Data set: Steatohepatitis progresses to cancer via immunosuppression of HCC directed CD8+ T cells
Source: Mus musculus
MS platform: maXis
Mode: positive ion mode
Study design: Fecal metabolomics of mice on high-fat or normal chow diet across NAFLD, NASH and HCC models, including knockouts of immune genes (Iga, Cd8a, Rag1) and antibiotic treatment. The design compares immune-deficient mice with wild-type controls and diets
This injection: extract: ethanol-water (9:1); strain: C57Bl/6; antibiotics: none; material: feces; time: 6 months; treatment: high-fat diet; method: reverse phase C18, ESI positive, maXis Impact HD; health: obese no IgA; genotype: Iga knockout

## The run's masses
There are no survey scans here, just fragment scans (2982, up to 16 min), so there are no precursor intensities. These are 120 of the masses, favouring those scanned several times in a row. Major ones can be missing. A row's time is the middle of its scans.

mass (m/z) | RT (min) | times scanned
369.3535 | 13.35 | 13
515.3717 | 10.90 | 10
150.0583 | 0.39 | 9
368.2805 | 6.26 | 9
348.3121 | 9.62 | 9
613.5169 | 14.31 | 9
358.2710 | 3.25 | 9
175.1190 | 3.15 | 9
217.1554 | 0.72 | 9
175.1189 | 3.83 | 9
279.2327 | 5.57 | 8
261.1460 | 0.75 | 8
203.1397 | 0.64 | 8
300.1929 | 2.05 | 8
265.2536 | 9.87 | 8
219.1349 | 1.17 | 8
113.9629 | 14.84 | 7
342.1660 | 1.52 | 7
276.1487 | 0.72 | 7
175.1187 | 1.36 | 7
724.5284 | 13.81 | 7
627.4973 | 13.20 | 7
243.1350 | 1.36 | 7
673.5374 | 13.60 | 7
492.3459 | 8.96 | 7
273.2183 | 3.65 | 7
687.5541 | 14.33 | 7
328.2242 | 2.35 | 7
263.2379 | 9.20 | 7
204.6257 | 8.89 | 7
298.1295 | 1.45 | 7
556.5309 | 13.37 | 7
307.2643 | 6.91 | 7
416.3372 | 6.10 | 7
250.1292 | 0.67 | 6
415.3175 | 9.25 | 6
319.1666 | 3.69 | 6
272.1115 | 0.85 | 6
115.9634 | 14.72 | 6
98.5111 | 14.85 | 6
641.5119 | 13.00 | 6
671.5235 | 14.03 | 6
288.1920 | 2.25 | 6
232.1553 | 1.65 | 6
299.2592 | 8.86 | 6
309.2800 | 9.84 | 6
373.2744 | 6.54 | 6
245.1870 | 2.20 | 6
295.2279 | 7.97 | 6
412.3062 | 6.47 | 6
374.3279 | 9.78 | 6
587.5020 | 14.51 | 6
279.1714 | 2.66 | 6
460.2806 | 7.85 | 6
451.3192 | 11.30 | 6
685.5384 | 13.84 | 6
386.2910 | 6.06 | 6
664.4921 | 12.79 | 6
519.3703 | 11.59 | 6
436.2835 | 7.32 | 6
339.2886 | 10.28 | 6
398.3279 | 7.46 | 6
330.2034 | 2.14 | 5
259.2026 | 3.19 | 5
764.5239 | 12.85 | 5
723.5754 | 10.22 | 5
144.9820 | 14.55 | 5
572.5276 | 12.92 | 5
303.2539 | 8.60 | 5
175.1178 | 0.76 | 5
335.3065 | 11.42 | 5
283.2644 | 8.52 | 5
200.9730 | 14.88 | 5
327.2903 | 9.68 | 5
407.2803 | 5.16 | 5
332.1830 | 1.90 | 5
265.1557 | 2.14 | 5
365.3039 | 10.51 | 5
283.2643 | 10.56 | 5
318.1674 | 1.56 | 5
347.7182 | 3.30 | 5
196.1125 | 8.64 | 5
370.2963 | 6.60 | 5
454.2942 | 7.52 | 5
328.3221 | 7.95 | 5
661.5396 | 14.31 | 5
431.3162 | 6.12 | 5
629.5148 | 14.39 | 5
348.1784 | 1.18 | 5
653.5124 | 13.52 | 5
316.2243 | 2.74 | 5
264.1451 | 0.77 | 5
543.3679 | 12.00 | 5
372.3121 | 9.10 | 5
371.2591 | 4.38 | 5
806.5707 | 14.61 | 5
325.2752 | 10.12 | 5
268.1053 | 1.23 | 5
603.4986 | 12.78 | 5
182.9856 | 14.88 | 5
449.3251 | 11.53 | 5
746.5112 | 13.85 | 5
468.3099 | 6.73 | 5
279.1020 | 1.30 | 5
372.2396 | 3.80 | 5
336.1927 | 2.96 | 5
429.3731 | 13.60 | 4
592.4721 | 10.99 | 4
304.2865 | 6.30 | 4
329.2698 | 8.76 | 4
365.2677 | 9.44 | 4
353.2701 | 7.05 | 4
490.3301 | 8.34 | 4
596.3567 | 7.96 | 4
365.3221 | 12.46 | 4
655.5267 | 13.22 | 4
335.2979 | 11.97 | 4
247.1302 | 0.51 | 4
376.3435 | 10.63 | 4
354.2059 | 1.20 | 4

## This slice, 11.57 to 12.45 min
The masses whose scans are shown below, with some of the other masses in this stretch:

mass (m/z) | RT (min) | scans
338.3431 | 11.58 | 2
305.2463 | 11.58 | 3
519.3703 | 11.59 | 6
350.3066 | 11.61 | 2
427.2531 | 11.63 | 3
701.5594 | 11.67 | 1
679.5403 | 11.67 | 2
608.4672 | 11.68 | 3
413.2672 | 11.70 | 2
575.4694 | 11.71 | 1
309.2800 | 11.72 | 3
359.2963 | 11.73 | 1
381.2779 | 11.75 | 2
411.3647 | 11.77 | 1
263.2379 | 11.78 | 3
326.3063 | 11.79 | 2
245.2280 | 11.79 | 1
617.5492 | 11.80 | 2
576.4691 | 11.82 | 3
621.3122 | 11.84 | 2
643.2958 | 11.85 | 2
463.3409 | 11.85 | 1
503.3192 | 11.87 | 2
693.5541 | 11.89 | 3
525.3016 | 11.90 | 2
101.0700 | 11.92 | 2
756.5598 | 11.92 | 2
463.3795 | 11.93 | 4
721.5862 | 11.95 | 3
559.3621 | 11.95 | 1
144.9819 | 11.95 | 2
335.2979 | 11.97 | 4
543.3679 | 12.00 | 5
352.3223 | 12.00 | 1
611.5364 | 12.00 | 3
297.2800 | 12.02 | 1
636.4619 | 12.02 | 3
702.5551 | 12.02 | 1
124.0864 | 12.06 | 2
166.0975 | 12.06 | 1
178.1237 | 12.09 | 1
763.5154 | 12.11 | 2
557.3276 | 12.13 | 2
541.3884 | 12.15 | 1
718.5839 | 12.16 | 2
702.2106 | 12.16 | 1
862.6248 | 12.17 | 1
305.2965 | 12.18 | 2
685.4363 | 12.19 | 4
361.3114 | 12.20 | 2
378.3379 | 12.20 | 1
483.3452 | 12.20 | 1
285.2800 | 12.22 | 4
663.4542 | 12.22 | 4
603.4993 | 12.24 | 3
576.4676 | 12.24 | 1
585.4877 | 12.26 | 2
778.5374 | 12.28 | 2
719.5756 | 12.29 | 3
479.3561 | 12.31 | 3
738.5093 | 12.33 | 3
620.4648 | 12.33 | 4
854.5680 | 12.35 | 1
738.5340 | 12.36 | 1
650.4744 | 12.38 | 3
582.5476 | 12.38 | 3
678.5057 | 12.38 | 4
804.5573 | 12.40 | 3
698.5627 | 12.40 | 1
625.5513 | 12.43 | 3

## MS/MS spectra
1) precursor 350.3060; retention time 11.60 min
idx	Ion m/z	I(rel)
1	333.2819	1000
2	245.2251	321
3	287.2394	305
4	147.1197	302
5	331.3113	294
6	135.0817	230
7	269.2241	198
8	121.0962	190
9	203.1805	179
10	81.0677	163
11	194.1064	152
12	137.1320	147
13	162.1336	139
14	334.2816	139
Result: Composition C22H40NO2+; not identified further.

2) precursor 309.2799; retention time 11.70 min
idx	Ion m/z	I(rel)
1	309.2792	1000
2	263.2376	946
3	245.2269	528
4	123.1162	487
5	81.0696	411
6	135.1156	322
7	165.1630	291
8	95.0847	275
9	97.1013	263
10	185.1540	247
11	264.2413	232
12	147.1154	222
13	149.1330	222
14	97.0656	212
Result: Composition C20H37O2+; not identified further. May be an in-source fragment.
Peak assignments:
  81.0696 C6H9+
  95.0847 C7H11+
  97.0656 C6H9O+
  97.1013 C7H13+
  123.1162 C9H15+
  149.1330 C11H17+
  165.1630 C12H21+
  185.1540 C11H21O2+
  245.2269 C18H29+
  263.2376 C18H31O+ (C2H6O lost)
  309.2792 precursor

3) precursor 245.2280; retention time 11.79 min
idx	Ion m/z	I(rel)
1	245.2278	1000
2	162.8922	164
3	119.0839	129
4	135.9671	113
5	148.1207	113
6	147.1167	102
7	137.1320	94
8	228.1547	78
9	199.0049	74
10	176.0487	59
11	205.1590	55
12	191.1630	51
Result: Best ion formula, uncertain: C18H29+. Another ion of the same compound would help confirm this.

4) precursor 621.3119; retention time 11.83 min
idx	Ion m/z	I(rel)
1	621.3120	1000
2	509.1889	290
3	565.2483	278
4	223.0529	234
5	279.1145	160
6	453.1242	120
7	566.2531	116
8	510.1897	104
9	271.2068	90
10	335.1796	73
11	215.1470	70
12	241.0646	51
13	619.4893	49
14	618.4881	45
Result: Ion C33H51O7P2+, likely [M+H]+ of C33H50O7P2; structure open.
Candidates for C33H50O7P2 [M+H]+, with the chance of each:
  CC(C)(C)c1ccc(OP2OCC3(CO2)COP(=O)(Oc2ccc(C(C)(C)C)cc2C(C)(C)C)OC3)c(C(C)(C)C)c1 0.11
  something else 0.89
Peak assignments:
  271.2068 C19H27O+
  279.1145 C15H20O3P+
  335.1796 C26H23+
  453.1242 C21H27O7P2+
  565.2483 C29H43O7P2+ (C4H8 lost)
  621.3120 precursor

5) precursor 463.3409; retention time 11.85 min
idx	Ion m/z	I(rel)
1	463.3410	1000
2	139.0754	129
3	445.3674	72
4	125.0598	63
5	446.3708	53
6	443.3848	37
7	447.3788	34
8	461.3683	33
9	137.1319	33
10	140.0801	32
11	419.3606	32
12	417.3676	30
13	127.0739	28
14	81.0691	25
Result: Fragments with one fitting formula: 137.1319 C10H17+, 125.0598 C7H9O2+, 81.0691 C6H9+. No formula scored well. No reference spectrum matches.

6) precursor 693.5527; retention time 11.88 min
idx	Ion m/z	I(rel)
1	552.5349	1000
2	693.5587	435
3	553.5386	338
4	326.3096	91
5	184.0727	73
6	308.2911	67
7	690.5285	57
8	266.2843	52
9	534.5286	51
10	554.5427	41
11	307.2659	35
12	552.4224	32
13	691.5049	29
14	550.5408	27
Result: Composition C37H78N2O7P+; not identified further. Class: Organic phosphoric acids and derivatives.
Peak assignments:
  184.0727 C5H15NO4P+
  266.2843 C18H36N+
  552.5349 C35H70NO3+
  693.5587 precursor

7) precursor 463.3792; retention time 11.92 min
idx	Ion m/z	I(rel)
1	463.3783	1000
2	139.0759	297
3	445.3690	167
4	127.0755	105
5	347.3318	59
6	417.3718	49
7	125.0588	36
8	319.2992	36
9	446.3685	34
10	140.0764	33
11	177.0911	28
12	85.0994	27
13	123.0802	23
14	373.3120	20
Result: Composition C29H51O4+; not identified further.
Peak assignments:
  123.0802 C8H11O+
  125.0588 C7H9O2+
  127.0755 C7H11O2+
  139.0759 C8H11O2+
  177.0911 C11H13O2+
  319.2992 C22H39O+
  347.3318 C24H43O+
  373.3120 C25H41O2+ (C4H10O2 lost)
  417.3718 C28H49O2+ (CH2O2 lost)
  445.3690 C29H49O3+ (H2O lost)
  463.3783 precursor

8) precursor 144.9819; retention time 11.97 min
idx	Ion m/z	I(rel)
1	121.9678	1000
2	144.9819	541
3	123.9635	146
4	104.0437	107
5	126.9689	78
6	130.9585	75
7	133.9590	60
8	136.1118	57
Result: Likely inorganic or metal-containing ion.

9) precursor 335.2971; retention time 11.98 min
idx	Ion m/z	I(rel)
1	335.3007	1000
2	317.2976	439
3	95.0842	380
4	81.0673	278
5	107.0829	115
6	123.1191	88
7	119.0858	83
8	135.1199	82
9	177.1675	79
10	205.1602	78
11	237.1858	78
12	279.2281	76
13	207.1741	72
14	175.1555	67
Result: Fragments with one fitting formula: 119.0858 C9H11+. No formula scored well. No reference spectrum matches.

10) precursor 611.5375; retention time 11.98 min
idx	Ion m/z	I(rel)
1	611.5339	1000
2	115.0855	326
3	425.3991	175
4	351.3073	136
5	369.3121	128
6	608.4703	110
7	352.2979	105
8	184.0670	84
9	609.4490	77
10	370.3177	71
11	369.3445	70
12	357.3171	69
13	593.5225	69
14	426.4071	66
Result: Likely NAOrn 15:0/16:0, CCCCCCCCCCCCCCC(=O)OC(CCCCCCCC)CCCCCCC(=O)NC(CCCN)C(=O)O or a close isomer (C36H70N2O5, [M+H]+). Class: Carboxylic acids and derivatives.
Peak assignments:
  115.0855 C5H11N2O+
  369.3121 C21H41N2O3+
  425.3991 C27H53O3+
  593.5225 C36H69N2O4+ (H2O lost)
  611.5339 precursor

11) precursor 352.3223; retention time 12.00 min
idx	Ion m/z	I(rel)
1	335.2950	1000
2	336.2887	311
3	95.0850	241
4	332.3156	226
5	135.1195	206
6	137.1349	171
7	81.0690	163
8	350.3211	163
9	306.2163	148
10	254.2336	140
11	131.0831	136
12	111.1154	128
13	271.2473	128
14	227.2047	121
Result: Composition C22H42NO2+; not identified further.
Peak assignments:
  81.0690 C6H9+
  95.0850 C7H11+
  335.2950 C22H39O2+ (NH3 lost)
  336.2887 C21H38NO2+ (CH4 lost)

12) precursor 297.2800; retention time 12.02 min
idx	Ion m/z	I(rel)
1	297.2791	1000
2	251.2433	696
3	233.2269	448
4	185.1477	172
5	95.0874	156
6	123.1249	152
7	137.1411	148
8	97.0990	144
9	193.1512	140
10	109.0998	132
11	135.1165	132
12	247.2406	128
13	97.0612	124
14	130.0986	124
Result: Composition C19H37O2+; not identified further.

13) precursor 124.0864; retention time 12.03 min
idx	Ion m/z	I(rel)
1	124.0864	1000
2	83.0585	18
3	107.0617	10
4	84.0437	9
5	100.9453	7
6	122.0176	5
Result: Composition C6H10N3+; not identified further. This scan alone may not settle the call.

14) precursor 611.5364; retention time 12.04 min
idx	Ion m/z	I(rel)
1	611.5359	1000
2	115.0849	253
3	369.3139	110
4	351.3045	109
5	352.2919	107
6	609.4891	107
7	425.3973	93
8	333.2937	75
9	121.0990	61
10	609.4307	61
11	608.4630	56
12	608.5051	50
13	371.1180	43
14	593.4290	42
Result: Best ion formula, uncertain: C36H71N2O5+.

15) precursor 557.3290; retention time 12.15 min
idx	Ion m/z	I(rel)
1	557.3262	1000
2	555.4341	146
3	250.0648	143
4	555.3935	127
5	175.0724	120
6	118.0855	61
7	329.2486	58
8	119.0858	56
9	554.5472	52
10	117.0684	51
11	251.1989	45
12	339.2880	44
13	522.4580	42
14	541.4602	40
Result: Fragments with one fitting formula: 119.0858 C9H11+, 118.0855 C5H12NO2+. No formula scored well. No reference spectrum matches.

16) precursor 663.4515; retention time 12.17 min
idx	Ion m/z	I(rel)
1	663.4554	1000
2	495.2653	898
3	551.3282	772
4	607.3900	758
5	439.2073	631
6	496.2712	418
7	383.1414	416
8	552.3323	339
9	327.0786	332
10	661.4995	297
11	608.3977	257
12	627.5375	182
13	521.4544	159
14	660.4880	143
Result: C42H63O4P, [M+H]+: Tris(2,4-di-tert-butylphenyl)phosphate or an isomer (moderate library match). CC(C)(C)c1ccc(OP(=O)(Oc2ccc(C(C)(C)C)cc2C(C)(C)C)Oc2ccc(C(C)(C)C)cc2C(C)(C)C)c(C(C)(C)C)c1.
Peak assignments:
  383.1414 C22H24O4P+
  495.2653 C30H40O4P+
  551.3282 C34H48O4P+
  607.3900 C38H56O4P+ (C4H8 lost)
  608.3977 C38H57O4P+•
  663.4554 precursor

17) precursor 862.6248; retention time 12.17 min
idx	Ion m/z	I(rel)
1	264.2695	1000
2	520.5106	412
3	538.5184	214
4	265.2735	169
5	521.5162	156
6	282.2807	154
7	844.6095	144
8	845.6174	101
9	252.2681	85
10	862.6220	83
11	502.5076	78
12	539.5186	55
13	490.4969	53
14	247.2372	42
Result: C46H87NO13, [M+H]+: Hex2Cer 18:1;O2/16:0 or an isomer (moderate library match).
Peak assignments:
  252.2681 C17H34N+
  264.2695 C18H34N+
  490.4969 C33H64NO+
  520.5106 C34H66NO2+
  538.5184 C34H68NO3+
  862.6220 precursor

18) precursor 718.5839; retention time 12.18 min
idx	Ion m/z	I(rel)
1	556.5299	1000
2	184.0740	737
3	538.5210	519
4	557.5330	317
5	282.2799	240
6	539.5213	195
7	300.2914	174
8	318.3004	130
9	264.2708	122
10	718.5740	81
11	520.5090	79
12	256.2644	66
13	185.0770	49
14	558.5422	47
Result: Losses from the precursor: C6H10O5 to 556.5299, C6H12O6 to 538.5210. No formula scored well. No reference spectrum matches.

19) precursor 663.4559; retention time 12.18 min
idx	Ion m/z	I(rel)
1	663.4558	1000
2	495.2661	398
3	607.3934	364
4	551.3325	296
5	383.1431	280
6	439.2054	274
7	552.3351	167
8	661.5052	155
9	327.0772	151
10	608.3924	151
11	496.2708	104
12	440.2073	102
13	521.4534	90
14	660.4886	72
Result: Likely Tris(2,4-di-tert-butylphenyl)phosphate, CC(C)(C)c1ccc(OP(=O)(Oc2ccc(C(C)(C)C)cc2C(C)(C)C)Oc2ccc(C(C)(C)C)cc2C(C)(C)C)c(C(C)(C)C)c1 (C42H63O4P, [M+H]+).

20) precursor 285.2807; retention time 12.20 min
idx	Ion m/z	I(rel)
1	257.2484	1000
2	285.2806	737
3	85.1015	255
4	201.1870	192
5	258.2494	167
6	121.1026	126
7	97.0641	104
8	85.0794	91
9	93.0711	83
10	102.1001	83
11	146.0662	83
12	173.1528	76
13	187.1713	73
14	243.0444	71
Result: Losses from the precursor: C2H4 to 257.2484. Fragments with one fitting formula: 85.1015 C6H13+. Tentative formulas, best first: C18H37O2+, score 0.24. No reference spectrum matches.

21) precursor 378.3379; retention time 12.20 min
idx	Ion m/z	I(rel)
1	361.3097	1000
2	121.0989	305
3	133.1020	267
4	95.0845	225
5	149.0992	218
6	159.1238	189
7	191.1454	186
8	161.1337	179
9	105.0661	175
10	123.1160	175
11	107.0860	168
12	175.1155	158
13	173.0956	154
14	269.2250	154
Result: Composition C24H44NO2+; not identified further.

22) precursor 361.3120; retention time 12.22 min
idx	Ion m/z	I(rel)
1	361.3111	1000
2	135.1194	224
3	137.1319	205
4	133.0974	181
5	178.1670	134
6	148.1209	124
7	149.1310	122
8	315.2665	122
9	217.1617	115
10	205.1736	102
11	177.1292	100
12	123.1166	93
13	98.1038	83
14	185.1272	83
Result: Best ion formula, uncertain: C24H41O2+.

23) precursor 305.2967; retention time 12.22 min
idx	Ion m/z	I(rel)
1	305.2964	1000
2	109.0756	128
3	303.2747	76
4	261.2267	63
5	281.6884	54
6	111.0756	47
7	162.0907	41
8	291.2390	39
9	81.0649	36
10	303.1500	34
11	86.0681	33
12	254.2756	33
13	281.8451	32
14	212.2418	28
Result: Best ion formula, uncertain: C20H37N2+. This scan alone may not settle the call.

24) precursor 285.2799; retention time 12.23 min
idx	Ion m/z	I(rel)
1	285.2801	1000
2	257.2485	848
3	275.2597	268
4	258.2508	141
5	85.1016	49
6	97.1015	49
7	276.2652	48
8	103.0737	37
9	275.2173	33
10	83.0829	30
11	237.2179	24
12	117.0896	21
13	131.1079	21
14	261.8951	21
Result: [M+H]+ of C18H36O2; a weak lead is ethyl hexadecanoate, CCCCCCCCCCCCCCCC(=O)OCC or something close to it. This scan alone may not settle the call.
Peak assignments:
  85.1016 C6H13+
  97.1015 C7H13+
  257.2485 C16H33O2+ (C2H4 lost)
  285.2801 precursor

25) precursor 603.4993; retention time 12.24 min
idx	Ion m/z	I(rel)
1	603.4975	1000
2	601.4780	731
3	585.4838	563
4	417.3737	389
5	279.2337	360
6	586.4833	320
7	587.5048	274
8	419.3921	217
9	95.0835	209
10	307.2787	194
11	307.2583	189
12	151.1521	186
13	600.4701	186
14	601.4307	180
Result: Best ion formula, uncertain: C38H67O5+.

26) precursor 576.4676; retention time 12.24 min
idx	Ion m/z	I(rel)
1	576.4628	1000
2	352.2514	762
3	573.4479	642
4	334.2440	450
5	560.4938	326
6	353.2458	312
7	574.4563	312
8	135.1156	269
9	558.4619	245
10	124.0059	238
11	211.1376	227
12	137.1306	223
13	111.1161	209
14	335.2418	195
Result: Best ion formula, uncertain: C32H66NO5S+.

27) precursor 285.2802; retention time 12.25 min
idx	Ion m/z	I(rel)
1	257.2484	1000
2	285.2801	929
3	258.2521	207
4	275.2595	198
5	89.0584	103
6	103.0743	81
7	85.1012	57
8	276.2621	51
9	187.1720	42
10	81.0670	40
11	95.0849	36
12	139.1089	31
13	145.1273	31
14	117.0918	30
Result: Likely ethyl hexadecanoate, CCCCCCCCCCCCCCCC(=O)OCC or a close isomer (C18H36O2, [M+H]+).
Peak assignments:
  85.1012 C6H13+
  103.0743 C5H11O2+
  257.2484 C16H33O2+ (C2H4 lost)
  285.2801 precursor

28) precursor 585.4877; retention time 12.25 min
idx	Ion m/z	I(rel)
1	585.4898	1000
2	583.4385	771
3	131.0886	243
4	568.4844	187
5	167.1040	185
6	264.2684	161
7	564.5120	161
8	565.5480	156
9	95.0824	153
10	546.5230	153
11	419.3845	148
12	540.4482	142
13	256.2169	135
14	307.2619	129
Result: Best ion formula, uncertain: C38H65O4+. This scan alone may not settle the call. Much of the strong signal is not assigned to this ion.

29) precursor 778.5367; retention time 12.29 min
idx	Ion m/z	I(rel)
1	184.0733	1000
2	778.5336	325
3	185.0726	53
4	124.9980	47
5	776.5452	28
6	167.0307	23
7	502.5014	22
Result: Lipid: PC 36:6 (C44H76NO8P, [M+H]+). Only the total of carbons and double bonds is known.
Peak assignments:
  184.0733 C5H15NO4P+
  778.5336 precursor

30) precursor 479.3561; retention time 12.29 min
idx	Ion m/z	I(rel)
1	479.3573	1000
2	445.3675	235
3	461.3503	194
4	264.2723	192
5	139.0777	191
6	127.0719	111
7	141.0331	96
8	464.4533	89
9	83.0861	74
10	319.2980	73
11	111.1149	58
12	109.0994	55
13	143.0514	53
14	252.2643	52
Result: Best ion formula, uncertain: C29H51O3S+.

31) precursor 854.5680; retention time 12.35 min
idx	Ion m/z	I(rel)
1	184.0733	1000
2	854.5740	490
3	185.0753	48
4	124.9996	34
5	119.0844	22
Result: Fragments are those of a phosphatidylcholine. Mass fits PC 42:10, C50H80NO8P, as [M+H]+.
Peak assignments:
  184.0733 C5H15NO4P+
  854.5740 precursor

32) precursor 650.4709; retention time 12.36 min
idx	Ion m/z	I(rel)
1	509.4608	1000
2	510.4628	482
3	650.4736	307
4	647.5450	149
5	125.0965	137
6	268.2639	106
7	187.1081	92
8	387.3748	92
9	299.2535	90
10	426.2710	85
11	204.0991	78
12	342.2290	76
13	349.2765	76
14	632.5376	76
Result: Fragments with one fitting formula: 125.0965 C8H13O+. No formula scored well. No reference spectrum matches.

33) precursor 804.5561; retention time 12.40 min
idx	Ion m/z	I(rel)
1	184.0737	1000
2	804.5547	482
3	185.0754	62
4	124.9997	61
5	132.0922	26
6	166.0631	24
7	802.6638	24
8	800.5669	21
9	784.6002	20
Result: PC 38:7, C46H78NO8P, [M+H]+; phosphatidylcholine by its class-specific fragments.
Peak assignments:
  124.9997 C2H6O4P+
  184.0737 C5H15NO4P+
  804.5547 precursor

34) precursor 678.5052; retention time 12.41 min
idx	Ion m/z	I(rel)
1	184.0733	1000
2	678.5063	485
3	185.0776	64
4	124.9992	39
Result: Fragments are those of a phosphatidylcholine. Mass fits PC 28:0, C36H72NO8P, as [M+H]+.
Peak assignments:
  184.0733 C5H15NO4P+
  678.5063 precursor

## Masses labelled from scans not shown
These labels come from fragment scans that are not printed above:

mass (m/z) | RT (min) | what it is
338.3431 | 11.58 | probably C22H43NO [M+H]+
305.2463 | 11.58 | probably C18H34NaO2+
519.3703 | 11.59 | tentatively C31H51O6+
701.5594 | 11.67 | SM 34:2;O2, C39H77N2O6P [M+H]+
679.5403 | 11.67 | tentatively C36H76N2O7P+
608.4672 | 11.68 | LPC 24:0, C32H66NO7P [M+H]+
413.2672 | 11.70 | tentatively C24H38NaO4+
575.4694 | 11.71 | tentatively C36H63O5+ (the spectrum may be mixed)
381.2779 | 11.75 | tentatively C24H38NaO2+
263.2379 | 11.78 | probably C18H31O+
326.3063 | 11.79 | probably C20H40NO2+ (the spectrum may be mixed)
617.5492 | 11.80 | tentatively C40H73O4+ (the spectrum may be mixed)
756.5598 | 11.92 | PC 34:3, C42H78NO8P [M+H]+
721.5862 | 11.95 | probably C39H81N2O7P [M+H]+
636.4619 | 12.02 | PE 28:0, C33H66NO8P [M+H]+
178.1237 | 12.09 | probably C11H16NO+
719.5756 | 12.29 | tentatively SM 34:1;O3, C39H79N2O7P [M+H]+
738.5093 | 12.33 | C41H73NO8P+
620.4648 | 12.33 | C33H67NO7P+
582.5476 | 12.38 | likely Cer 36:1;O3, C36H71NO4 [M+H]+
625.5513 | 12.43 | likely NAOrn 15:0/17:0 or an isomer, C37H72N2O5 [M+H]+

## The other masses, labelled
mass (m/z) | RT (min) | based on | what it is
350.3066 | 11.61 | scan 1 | probably C22H40NO2+
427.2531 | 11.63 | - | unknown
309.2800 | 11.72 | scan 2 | C20H37O2+
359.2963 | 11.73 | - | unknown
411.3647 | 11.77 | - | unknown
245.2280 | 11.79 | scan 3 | tentatively C18H29+
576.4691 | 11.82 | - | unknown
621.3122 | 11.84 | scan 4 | probably C33H50O7P2 [M+H]+
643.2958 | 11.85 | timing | probably [M+Na]+ of the molecule that gives 621.3122 (C33H50O7P2)
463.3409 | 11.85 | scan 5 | unknown
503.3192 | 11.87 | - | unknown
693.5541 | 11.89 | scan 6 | C37H78N2O7P+
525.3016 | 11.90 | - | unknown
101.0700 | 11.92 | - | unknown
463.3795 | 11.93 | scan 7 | C29H51O4+
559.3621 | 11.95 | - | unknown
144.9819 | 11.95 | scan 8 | probably an inorganic or metal-containing ion
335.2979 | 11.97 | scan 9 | unknown
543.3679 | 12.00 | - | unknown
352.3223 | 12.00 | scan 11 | C22H42NO2+
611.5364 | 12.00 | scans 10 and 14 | likely NAOrn 15:0/16:0 or an isomer, C36H70N2O5 [M+H]+
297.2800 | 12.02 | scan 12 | probably C19H37O2+
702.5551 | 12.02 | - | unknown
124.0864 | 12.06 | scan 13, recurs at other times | probably C6H10N3+ (perhaps background, or a peak's tail)
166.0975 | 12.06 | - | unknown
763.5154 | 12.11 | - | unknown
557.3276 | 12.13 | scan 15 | unknown
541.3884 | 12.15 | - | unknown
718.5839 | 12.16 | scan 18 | unknown
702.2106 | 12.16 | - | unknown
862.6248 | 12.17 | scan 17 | tentatively Hex2Cer 18:1;O2/16:0 or an isomer, C46H87NO13 [M+H]+
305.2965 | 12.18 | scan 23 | tentatively C20H37N2+
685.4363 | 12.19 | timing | probably [M+Na]+ of the molecule that gives 663.4542 (likely Tris(2,4-di-tert-butylphenyl)phosphate), usually a lab contaminant
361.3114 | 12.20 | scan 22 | tentatively C24H41O2+
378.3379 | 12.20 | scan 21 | probably C24H44NO2+
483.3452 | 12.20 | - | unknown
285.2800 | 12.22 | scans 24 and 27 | likely ethyl hexadecanoate or an isomer, C18H36O2 [M+H]+
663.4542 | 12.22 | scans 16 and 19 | likely Tris(2,4-di-tert-butylphenyl)phosphate, C42H63O4P [M+H]+, usually a lab contaminant
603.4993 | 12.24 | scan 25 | tentatively C38H67O5+
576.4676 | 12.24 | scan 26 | tentatively C32H66NO5S+
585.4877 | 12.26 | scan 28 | tentatively C38H65O4+ (the spectrum may be mixed)
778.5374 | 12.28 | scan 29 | PC 36:6, C44H76NO8P [M+H]+
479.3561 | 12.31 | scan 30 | tentatively C29H51O3S+
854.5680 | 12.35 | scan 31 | PC 42:10, C50H80NO8P [M+H]+
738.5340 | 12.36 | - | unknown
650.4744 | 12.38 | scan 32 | unknown
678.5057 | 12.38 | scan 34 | PC 28:0, C36H72NO8P [M+H]+
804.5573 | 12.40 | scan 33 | PC 38:7, C46H78NO8P [M+H]+
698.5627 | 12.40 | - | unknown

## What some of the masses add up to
- At 11.84 min, 2 masses probably come from one molecule, C33H50O7P2: 621.3122 [M+H]+ and 643.2958 [M+Na]+.
- At 12.22 min, 2 masses probably come from one molecule, likely Tris(2,4-di-tert-butylphenyl)phosphate (C42H63O4P), usually a lab contaminant: 663.4542 [M+H]+ and 685.4363 [M+Na]+.